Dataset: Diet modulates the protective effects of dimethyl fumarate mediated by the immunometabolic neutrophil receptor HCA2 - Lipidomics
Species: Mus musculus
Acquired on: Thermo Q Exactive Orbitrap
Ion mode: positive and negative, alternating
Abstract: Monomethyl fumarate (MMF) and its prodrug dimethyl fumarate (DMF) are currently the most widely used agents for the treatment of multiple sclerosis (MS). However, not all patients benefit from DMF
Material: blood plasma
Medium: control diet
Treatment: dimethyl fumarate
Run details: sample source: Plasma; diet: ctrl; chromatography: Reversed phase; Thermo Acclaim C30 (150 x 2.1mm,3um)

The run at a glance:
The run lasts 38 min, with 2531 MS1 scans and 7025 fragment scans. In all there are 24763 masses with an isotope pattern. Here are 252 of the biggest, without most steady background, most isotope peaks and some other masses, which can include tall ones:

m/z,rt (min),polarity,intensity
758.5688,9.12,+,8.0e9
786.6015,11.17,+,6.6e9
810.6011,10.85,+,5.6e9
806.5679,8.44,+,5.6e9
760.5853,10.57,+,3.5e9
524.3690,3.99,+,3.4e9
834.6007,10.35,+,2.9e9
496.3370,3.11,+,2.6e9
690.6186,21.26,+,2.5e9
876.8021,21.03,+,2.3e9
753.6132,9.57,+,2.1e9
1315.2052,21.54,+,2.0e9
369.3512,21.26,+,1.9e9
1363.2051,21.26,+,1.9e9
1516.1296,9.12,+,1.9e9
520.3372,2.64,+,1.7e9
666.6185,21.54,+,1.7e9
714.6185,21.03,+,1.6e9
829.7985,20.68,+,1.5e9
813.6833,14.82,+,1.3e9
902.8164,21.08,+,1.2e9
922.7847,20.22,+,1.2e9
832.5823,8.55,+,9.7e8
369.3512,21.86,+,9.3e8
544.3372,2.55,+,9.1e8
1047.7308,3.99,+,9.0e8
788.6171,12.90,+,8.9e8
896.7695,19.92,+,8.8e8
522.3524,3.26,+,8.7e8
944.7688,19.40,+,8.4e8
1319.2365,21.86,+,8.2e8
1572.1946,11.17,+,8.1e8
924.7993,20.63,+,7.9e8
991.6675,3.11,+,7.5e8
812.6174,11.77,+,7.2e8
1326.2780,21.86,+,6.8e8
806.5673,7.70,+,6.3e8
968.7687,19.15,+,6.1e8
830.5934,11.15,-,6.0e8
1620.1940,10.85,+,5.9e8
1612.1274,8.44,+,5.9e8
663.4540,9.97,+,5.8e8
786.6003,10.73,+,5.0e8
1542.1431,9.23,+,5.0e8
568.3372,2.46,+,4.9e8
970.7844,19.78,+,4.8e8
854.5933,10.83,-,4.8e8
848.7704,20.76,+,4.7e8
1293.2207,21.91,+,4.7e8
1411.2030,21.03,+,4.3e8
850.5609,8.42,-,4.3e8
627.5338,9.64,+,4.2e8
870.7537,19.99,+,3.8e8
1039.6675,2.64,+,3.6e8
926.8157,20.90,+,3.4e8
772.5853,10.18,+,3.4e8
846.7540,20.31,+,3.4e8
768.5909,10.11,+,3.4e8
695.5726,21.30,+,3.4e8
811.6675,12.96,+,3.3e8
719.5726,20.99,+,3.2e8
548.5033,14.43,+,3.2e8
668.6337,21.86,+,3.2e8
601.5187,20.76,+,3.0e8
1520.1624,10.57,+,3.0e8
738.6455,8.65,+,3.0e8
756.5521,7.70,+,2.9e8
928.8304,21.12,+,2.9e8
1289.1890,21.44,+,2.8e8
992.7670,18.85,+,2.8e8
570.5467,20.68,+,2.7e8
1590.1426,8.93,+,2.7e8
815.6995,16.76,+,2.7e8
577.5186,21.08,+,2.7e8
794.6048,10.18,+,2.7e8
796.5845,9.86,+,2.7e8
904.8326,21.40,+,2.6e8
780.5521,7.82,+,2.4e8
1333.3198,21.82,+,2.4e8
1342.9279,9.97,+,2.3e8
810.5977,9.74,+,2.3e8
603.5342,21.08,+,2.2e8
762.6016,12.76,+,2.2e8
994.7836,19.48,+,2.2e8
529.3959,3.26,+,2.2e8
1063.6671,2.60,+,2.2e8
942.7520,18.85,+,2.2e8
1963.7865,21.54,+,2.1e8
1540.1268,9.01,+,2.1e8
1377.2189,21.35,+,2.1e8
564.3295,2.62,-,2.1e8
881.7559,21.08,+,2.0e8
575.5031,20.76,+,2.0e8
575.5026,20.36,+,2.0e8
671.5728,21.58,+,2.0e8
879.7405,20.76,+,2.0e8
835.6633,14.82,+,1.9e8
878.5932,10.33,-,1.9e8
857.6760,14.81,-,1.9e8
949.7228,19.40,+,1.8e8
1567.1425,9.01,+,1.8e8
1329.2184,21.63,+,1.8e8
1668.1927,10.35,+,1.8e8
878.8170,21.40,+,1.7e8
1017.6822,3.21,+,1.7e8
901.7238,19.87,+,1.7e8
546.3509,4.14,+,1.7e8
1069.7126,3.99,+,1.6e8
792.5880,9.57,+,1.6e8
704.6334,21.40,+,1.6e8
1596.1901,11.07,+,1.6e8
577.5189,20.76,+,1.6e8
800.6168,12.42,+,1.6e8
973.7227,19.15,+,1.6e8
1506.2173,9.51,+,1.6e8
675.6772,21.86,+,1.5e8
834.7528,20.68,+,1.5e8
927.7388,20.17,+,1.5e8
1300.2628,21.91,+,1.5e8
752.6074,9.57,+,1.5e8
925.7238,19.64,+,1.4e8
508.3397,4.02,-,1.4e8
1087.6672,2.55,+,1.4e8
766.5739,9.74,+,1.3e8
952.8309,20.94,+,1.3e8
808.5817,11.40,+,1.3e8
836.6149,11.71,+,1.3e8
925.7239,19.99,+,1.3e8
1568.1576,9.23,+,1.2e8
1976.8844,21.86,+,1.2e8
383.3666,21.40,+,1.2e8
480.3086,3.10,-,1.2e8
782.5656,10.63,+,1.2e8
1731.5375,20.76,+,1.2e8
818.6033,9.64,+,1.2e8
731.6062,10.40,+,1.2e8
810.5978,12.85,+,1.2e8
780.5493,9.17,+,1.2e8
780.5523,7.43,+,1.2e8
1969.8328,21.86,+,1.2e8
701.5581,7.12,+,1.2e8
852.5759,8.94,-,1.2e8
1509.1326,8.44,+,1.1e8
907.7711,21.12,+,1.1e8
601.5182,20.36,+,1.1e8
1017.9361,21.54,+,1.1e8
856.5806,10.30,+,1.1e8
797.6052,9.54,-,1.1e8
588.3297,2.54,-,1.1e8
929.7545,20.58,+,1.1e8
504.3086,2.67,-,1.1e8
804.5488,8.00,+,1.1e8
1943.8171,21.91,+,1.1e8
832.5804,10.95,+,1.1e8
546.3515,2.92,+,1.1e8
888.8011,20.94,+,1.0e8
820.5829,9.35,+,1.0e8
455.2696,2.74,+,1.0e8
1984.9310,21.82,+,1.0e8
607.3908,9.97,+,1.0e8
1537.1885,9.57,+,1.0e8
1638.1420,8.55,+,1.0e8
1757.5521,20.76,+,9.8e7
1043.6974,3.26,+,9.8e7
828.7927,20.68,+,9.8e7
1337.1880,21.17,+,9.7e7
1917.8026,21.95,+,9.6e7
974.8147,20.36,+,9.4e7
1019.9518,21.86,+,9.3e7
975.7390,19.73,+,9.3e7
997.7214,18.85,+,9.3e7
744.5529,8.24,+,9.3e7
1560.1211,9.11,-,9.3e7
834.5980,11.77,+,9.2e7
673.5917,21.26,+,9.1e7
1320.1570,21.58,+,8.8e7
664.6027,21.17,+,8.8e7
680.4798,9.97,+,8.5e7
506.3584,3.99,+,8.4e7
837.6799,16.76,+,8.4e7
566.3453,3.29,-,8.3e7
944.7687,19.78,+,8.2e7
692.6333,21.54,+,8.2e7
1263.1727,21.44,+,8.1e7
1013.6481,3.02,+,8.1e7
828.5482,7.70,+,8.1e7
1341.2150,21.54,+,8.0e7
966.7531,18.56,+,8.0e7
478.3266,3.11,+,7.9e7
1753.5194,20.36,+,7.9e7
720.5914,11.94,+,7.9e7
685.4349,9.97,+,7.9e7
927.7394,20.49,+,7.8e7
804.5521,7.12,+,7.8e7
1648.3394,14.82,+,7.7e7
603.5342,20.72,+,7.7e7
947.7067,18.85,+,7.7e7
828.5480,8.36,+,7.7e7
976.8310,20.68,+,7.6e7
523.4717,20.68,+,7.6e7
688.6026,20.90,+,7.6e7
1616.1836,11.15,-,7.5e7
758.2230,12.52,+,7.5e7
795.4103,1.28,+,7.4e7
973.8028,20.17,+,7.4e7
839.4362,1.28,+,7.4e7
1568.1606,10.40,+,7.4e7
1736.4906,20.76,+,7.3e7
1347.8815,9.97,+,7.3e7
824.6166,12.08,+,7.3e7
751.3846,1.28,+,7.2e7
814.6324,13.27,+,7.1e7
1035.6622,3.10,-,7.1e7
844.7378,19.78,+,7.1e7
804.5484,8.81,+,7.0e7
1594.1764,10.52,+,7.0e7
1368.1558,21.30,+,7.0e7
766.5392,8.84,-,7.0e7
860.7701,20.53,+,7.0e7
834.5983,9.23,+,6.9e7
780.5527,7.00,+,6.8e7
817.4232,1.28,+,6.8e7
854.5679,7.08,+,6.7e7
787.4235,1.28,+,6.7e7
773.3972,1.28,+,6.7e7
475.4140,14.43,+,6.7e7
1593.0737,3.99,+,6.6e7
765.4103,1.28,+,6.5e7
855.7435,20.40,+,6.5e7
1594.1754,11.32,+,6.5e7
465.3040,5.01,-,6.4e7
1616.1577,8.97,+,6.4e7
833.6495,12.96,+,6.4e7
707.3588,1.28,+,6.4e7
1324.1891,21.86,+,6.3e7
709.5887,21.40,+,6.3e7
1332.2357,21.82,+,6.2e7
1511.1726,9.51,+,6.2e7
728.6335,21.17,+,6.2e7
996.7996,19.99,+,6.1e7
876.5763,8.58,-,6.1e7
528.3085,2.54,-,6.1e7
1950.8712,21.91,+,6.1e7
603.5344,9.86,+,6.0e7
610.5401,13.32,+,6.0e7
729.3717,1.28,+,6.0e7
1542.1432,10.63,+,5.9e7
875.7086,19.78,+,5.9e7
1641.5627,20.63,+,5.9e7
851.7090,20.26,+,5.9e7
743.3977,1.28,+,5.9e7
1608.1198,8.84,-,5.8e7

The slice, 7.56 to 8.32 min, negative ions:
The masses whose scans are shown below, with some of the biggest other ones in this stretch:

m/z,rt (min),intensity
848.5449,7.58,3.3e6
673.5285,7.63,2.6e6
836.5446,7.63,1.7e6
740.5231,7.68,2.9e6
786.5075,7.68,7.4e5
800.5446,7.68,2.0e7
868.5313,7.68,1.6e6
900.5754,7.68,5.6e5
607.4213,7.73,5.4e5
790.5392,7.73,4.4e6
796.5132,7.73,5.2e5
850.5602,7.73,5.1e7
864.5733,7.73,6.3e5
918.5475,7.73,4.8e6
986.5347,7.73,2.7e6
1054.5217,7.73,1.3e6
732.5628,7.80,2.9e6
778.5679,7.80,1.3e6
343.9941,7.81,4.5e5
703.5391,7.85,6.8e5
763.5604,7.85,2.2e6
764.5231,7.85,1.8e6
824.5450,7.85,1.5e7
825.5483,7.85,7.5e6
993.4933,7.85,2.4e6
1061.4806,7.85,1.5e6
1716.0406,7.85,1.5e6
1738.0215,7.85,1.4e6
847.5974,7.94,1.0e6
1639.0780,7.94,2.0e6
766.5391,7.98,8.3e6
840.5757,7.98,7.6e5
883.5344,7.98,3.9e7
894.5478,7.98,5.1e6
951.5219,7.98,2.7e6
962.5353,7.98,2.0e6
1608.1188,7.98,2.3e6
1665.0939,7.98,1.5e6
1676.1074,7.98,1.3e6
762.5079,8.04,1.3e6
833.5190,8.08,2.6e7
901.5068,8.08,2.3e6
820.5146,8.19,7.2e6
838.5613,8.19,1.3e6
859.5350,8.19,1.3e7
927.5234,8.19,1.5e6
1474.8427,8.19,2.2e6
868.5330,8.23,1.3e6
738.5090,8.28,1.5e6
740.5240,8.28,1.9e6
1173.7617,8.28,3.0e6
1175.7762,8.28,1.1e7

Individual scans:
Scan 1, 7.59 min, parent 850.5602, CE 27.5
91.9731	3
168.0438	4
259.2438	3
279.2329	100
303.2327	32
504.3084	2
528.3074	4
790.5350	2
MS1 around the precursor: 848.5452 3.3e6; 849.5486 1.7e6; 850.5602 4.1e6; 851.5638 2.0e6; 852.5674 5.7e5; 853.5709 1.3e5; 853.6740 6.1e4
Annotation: C47H81NO10P-; most likely C46H80NO8P as [M+HCOO]-. No structure assigned. Confidence 0.94. Likely class: Glycerophospholipids.
Fragment ions: m/z 279.2329 C18H31O2-; m/z 303.2327 C20H31O2-

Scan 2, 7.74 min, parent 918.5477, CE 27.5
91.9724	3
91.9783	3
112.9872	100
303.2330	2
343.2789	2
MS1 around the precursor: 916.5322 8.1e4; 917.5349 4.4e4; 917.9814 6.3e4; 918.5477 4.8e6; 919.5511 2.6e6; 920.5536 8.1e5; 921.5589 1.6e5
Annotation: Comes out with scan 1, and together they fit one molecule, C46H80NO8P, as [M+HCOO]- there and [M+HCOO+HCOONa]- here. The ion is then C48H82NNaO12P-.

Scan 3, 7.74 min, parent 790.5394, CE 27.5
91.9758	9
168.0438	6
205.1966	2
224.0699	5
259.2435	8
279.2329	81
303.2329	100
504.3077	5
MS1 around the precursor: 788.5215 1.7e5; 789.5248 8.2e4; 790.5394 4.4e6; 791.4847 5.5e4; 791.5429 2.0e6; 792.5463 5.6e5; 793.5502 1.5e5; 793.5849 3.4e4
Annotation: C45H77NO8P-; most likely C45H78NO8P as [M-H]-. No structure assigned. Confidence 0.98. Likely class: Glycerophospholipids.
Fragment ions: m/z 168.0438 C4H11NO4P-; m/z 224.0699 C7H15NO5P-; m/z 259.2435 C19H31-; m/z 279.2329 C18H31O2-; m/z 303.2329 C20H31O2-; m/z 504.3077 C25H47NO7P-

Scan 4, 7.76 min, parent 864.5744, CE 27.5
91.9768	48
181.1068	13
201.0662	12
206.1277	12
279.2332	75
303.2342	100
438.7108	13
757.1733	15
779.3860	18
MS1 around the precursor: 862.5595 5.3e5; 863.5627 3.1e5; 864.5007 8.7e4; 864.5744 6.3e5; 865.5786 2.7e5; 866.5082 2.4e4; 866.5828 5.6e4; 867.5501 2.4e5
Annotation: Best ion formula, uncertain: C48H83NO10P-.
Fragment ions: m/z 201.0662 C8H11NO5-•; m/z 279.2332 C18H31O2-; m/z 303.2342 C20H31O2-

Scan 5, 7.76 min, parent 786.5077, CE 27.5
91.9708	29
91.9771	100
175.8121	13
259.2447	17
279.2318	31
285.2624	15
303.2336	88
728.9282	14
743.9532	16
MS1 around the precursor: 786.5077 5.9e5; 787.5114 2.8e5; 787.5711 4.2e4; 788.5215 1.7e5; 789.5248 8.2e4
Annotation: Best ion formula, uncertain: C45H73NO8P-. This scan alone may not settle the call. Much of the strong signal is not assigned to this ion.

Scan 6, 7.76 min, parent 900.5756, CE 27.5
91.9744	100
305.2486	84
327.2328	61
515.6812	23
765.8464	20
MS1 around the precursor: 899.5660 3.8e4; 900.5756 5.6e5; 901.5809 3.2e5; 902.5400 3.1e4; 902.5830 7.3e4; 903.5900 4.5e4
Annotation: Best ion formula, uncertain: C51H83NO10P-. Confidence 0.89.
Fragment ions: m/z 305.2486 C20H33O2-

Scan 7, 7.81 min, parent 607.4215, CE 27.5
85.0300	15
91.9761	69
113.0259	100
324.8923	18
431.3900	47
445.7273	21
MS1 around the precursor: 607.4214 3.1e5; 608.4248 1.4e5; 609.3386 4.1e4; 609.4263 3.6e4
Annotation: Best ion formula, uncertain: C35H59O8-. Confidence 0.71.
Fragment ions: m/z 85.0300 C4H5O2-; m/z 113.0259 C5H5O3-; m/z 431.3900 C29H51O2-

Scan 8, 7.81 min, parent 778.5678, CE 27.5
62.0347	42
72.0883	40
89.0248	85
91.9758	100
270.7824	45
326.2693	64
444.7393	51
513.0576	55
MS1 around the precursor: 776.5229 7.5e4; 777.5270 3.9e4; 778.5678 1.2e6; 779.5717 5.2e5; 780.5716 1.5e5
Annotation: Best ion formula, uncertain: C41H80NO12-. Confidence 0.59.
Fragment ions: m/z 89.0248 C3H5O3-; m/z 326.2693 C19H36NO3-

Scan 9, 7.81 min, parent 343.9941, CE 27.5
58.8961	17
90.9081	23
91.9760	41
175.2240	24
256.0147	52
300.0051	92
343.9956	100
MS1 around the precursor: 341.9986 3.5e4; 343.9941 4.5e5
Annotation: Best ion formula, uncertain: C14H6ClF3NO4-. This scan alone may not settle the call. Confidence 0.84.
Fragment ions: m/z 256.0147 C12H6ClF3N- (C2O4 lost); m/z 300.0051 C13H6ClF3NO2- (CO2 lost); m/z 343.9956 C14H6ClF3NO4- precursor
Candidates for C14H7ClF3NO4 [M-H]-, with the chance of each: C=C(C#CC1(C(F)(F)F)OC(=O)Nc2ccc(Cl)cc21)C(=O)O (in silico), p=9%; O=C(O)C=CC#CC1(C(F)(F)F)OC(=O)Nc2ccc(Cl)cc21 (in silico), p=5%; other, p=86%

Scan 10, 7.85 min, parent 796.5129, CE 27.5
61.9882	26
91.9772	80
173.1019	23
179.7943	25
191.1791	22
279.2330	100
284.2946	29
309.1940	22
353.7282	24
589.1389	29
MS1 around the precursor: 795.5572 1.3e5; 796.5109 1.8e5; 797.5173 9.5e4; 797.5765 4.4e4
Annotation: Best ion formula, uncertain: C43H75NO10P-. This scan alone may not settle the call.

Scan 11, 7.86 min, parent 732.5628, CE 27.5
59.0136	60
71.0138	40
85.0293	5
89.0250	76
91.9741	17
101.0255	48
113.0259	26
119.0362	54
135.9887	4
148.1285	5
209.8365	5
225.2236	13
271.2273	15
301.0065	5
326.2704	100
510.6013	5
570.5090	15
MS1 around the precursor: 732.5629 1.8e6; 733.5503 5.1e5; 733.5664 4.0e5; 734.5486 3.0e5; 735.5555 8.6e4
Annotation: Lipid HexCer 34:0;O4 (C40H79NO10, [M-H]-); chains and positions are not fixed. Confidence 0.90.
Fragment ions: m/z 59.0136 C2H3O2-; m/z 71.0138 C3H3O2-; m/z 85.0293 C4H5O2-; m/z 89.0250 C3H5O3-; m/z 101.0255 C4H5O3-; m/z 113.0259 C5H5O3-; m/z 119.0362 C4H7O4-; m/z 135.9887 C2H2NO6-; m/z 225.2236 C15H29O-; m/z 271.2273 C16H31O3-; m/z 326.2704 C19H36NO3-; m/z 570.5090 C34H68NO5-

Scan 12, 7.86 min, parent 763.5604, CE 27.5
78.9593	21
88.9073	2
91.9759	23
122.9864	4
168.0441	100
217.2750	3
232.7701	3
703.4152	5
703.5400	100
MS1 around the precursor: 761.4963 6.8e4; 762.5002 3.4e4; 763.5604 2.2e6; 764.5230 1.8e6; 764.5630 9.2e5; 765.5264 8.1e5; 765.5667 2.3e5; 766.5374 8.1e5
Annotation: C40H80N2O9P-; most likely C39H79N2O7P as [M+HCOO]-. No structure assigned. Confidence 0.89.
Fragment ions: m/z 78.9593 O3P-; m/z 122.9864 C2H4O4P-; m/z 168.0441 C4H11NO4P-; m/z 703.5400 C38H76N2O7P- (C2H4O2 lost)

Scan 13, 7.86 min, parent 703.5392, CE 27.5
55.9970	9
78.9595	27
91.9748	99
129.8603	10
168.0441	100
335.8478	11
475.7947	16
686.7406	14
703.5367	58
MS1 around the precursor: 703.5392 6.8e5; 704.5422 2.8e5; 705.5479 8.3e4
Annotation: Appears at about the same time as scan 12, whose fragments include this mass, so it may be a piece formed before the scan. Going by this scan only: Best ion formula, uncertain: C38H76N2O7P-. Another ion of the same compound would help confirm this.

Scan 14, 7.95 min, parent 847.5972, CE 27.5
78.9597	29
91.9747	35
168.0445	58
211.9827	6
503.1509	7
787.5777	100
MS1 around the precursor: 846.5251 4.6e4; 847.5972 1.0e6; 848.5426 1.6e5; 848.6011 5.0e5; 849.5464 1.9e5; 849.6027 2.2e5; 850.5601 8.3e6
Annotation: Lipid SM 42:7;O2 (C47H83N2O6P, [M+HCOO]-); chains and positions are not fixed. Confidence 0.90.
Fragment ions: m/z 78.9597 O3P-; m/z 168.0445 C4H11NO4P-; m/z 787.5777 C46H80N2O6P- (C2H4O2 lost)

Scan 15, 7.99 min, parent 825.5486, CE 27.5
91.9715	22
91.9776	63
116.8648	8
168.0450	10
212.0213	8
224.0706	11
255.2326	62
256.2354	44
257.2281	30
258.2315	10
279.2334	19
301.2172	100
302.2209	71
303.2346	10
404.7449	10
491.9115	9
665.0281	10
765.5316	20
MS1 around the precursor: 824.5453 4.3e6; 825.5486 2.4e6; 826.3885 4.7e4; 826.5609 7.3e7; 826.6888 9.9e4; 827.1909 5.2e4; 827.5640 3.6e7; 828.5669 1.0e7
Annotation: A weak lead: PC 36:5, C44H78NO8P, [M+HCOO]-. The selected precursor is its M+1 isotope peak. Confidence 0.69.

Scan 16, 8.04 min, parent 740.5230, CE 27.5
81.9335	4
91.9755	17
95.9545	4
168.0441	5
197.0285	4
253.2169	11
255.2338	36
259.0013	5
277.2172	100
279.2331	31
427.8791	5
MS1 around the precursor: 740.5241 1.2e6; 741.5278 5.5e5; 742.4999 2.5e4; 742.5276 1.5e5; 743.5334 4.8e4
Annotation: C41H75NO8P-; most likely C41H76NO8P as [M-H]-. No structure assigned. Confidence 0.91. Likely class: Glycerophospholipids.
Fragment ions: m/z 168.0441 C4H11NO4P-; m/z 253.2169 C16H29O2-; m/z 255.2338 C16H31O2-; m/z 259.0013 C9H8O7P-; m/z 277.2172 C18H29O2-; m/z 279.2331 C18H31O2-
Candidates for C41H76NO8P [M-H]-, with the chance of each: CCC=CCC=CCC=CCCCCCCCC(=O)OCC(COP(=O)(O)OCCN(C)C)OC(=O)CCCCCCCCCCCCCCC, p=19%; CCC=CCC=CCC=CCCCCCCCC(=O)OC(COC(=O)CCCCCCCCCCCCCCC)COP(=O)(O)OCCN(C)C, p=18%; other, p=63%

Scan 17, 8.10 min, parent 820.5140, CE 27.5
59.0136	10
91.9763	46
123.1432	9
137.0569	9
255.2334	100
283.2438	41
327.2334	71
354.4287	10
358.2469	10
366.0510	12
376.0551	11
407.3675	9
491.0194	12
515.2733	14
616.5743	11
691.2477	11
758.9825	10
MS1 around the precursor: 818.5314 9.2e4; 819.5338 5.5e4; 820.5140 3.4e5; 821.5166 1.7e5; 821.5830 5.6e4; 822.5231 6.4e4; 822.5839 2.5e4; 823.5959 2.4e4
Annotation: C45H75NO10P-; most likely C45H76NO10P as [M-H]-. No structure assigned. Confidence 0.72. Likely class: Glycerophospholipids.
Fragment ions: m/z 59.0136 C2H3O2-; m/z 255.2334 C16H31O2-; m/z 283.2438 C21H31-

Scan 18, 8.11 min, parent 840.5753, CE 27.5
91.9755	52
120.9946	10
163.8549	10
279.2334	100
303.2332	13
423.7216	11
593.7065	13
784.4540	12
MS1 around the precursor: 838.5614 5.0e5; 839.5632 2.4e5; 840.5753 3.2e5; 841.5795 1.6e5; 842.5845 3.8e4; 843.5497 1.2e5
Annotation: Best ion formula, uncertain: C46H83NO10P-. This scan alone may not settle the call. Confidence 0.73.
Fragment ions: m/z 279.2334 C18H31O2-; m/z 303.2332 C20H31O2-

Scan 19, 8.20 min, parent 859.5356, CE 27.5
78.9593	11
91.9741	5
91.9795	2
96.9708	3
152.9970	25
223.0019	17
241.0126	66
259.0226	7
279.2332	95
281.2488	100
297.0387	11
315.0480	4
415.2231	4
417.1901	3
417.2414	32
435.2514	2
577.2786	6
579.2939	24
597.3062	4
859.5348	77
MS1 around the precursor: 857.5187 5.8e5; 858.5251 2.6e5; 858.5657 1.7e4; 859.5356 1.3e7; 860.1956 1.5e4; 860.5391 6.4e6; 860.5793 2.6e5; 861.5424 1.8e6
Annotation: Lipid: PI 18:1_18:2 (C45H81O13P, [M-H]-). Double-bond positions are not determined.
Fragment ions: m/z 78.9593 O3P-; m/z 152.9970 C3H6O5P-; m/z 223.0019 C6H8O7P-; m/z 241.0126 C6H10O8P-; m/z 259.0226 C6H12O9P-; m/z 279.2332 C18H31O2-; m/z 281.2488 C18H33O2-; m/z 297.0387 C9H14O9P-; m/z 417.2414 C21H38O6P-; m/z 577.2786 C27H46O11P-; m/z 579.2939 C27H48O11P-; m/z 859.5348 C45H80O13P- precursor

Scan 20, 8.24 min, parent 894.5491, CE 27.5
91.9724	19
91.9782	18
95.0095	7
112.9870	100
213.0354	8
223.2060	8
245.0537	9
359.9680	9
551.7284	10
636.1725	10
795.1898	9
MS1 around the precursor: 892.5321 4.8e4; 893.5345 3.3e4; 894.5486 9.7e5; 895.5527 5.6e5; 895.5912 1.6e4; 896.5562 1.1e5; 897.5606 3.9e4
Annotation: Best ion formula, uncertain: C48H81NO12P-. This scan alone may not settle the call.

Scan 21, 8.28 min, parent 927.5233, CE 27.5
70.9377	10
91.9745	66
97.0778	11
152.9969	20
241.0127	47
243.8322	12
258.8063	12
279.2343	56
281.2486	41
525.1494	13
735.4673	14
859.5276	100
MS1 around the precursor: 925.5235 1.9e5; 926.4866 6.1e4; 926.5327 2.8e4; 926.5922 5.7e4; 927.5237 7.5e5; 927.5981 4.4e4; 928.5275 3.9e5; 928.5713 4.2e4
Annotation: Comes out with scan 19, and the two masses fit one molecule, C45H81O13P, as [M-H]- there and [M-H+HCOONa]- here. Going by this scan only: Best ion formula, uncertain: C48H80O15P-. Confidence 0.65.
Fragment ions: m/z 152.9969 C3H6O5P-; m/z 241.0127 C6H10O8P-; m/z 279.2343 C18H31O2-; m/z 281.2486 C18H33O2-

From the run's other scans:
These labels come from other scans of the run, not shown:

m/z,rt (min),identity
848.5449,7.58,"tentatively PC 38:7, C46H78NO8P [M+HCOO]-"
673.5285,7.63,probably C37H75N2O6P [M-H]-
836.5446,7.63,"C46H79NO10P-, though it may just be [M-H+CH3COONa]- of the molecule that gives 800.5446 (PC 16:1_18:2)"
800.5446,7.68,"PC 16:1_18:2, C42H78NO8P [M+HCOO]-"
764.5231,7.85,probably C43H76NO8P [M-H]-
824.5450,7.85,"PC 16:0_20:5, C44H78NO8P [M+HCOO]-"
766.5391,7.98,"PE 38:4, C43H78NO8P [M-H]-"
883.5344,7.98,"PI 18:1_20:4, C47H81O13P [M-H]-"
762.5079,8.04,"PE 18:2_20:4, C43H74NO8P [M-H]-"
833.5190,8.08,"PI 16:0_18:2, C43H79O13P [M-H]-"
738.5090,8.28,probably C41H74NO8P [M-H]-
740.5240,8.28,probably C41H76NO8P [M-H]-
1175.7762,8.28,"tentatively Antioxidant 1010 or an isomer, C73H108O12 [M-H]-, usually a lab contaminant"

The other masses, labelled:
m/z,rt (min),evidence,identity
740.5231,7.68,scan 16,probably C41H76NO8P [M-H]-
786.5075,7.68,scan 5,tentatively C45H73NO8P- (the spectrum may be mixed)
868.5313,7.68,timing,probably [M+HCOO+HCOONa]- of the molecule that gives 800.5446 (PC 16:1_18:2)
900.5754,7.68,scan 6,tentatively C51H83NO10P-
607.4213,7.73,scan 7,tentatively C35H59O8-
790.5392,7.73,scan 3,probably C45H78NO8P [M-H]-
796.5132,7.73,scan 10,tentatively C43H75NO10P-
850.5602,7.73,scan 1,probably C46H80NO8P [M+HCOO]-
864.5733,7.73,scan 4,tentatively C48H83NO10P-
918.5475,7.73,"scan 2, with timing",probably [M+HCOO+HCOONa]- of the molecule that gives 850.5602 (C46H80NO8P)
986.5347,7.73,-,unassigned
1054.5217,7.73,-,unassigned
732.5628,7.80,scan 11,"HexCer 34:0;O4, C40H79NO10 [M-H]-"
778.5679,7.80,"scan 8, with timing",probably [M+HCOO]- of the molecule that gives 732.5628 (HexCer 34:0;O4)
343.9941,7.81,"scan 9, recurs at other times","tentatively C14H6ClF3NO4- (perhaps background, or a peak's tail)"
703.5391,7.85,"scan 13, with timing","C38H76N2O7P-, probably an in-source fragment of the molecule that gives 763.5604 (C39H79N2O7P)"
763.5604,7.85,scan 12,probably C39H79N2O7P [M+HCOO]-
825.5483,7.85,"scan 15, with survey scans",probably an isotope peak of 824.5450
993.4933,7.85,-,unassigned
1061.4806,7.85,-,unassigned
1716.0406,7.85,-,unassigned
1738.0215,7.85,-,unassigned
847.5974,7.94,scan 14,"SM 42:7;O2, C47H83N2O6P [M+HCOO]-"
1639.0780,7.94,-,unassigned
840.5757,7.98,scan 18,tentatively C46H83NO10P-
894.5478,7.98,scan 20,tentatively C48H81NO12P-
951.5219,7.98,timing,probably [M-H+HCOONa]- of the molecule that gives 883.5344 (PI 18:1_20:4)
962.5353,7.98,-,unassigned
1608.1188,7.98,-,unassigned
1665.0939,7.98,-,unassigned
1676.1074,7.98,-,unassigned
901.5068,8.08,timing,probably [M-H+HCOONa]- of the molecule that gives 833.5190 (PI 16:0_18:2)
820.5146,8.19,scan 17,probably C45H76NO10P [M-H]-
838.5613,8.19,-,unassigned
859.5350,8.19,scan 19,"PI 18:1_18:2, C45H81O13P [M-H]-"
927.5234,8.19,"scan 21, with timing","tentatively C48H80O15P-, though it may just be [M-H+HCOONa]- of the molecule that gives 859.5350 (PI 18:1_18:2)"
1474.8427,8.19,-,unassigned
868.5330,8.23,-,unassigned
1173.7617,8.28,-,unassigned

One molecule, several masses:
- At 7.68 min, 2 masses probably come from one molecule, PC 16:1_18:2 (C42H78NO8P): 800.5446 [M+HCOO]- and 868.5313 [M+HCOO+HCOONa]-.
- At 7.73 min, 2 masses probably come from one molecule, C46H80NO8P: 850.5602 [M+HCOO]- and 918.5475 [M+HCOO+HCOONa]-.
- At 7.80 min, 2 masses probably come from one molecule, HexCer 34:0;O4 (C40H79NO10): 732.5628 [M-H]- and 778.5679 [M+HCOO]-.
- At 7.85 min, 2 masses probably come from one molecule, C39H79N2O7P: 763.5604 [M+HCOO]- and 703.5391 fragment.
- At 7.98 min, 2 masses probably come from one molecule, PI 18:1_20:4 (C47H81O13P): 883.5344 [M-H]- and 951.5219 [M-H+HCOONa]-.
- At 8.08 min, 2 masses probably come from one molecule, PI 16:0_18:2 (C43H79O13P): 833.5190 [M-H]- and 901.5068 [M-H+HCOONa]-.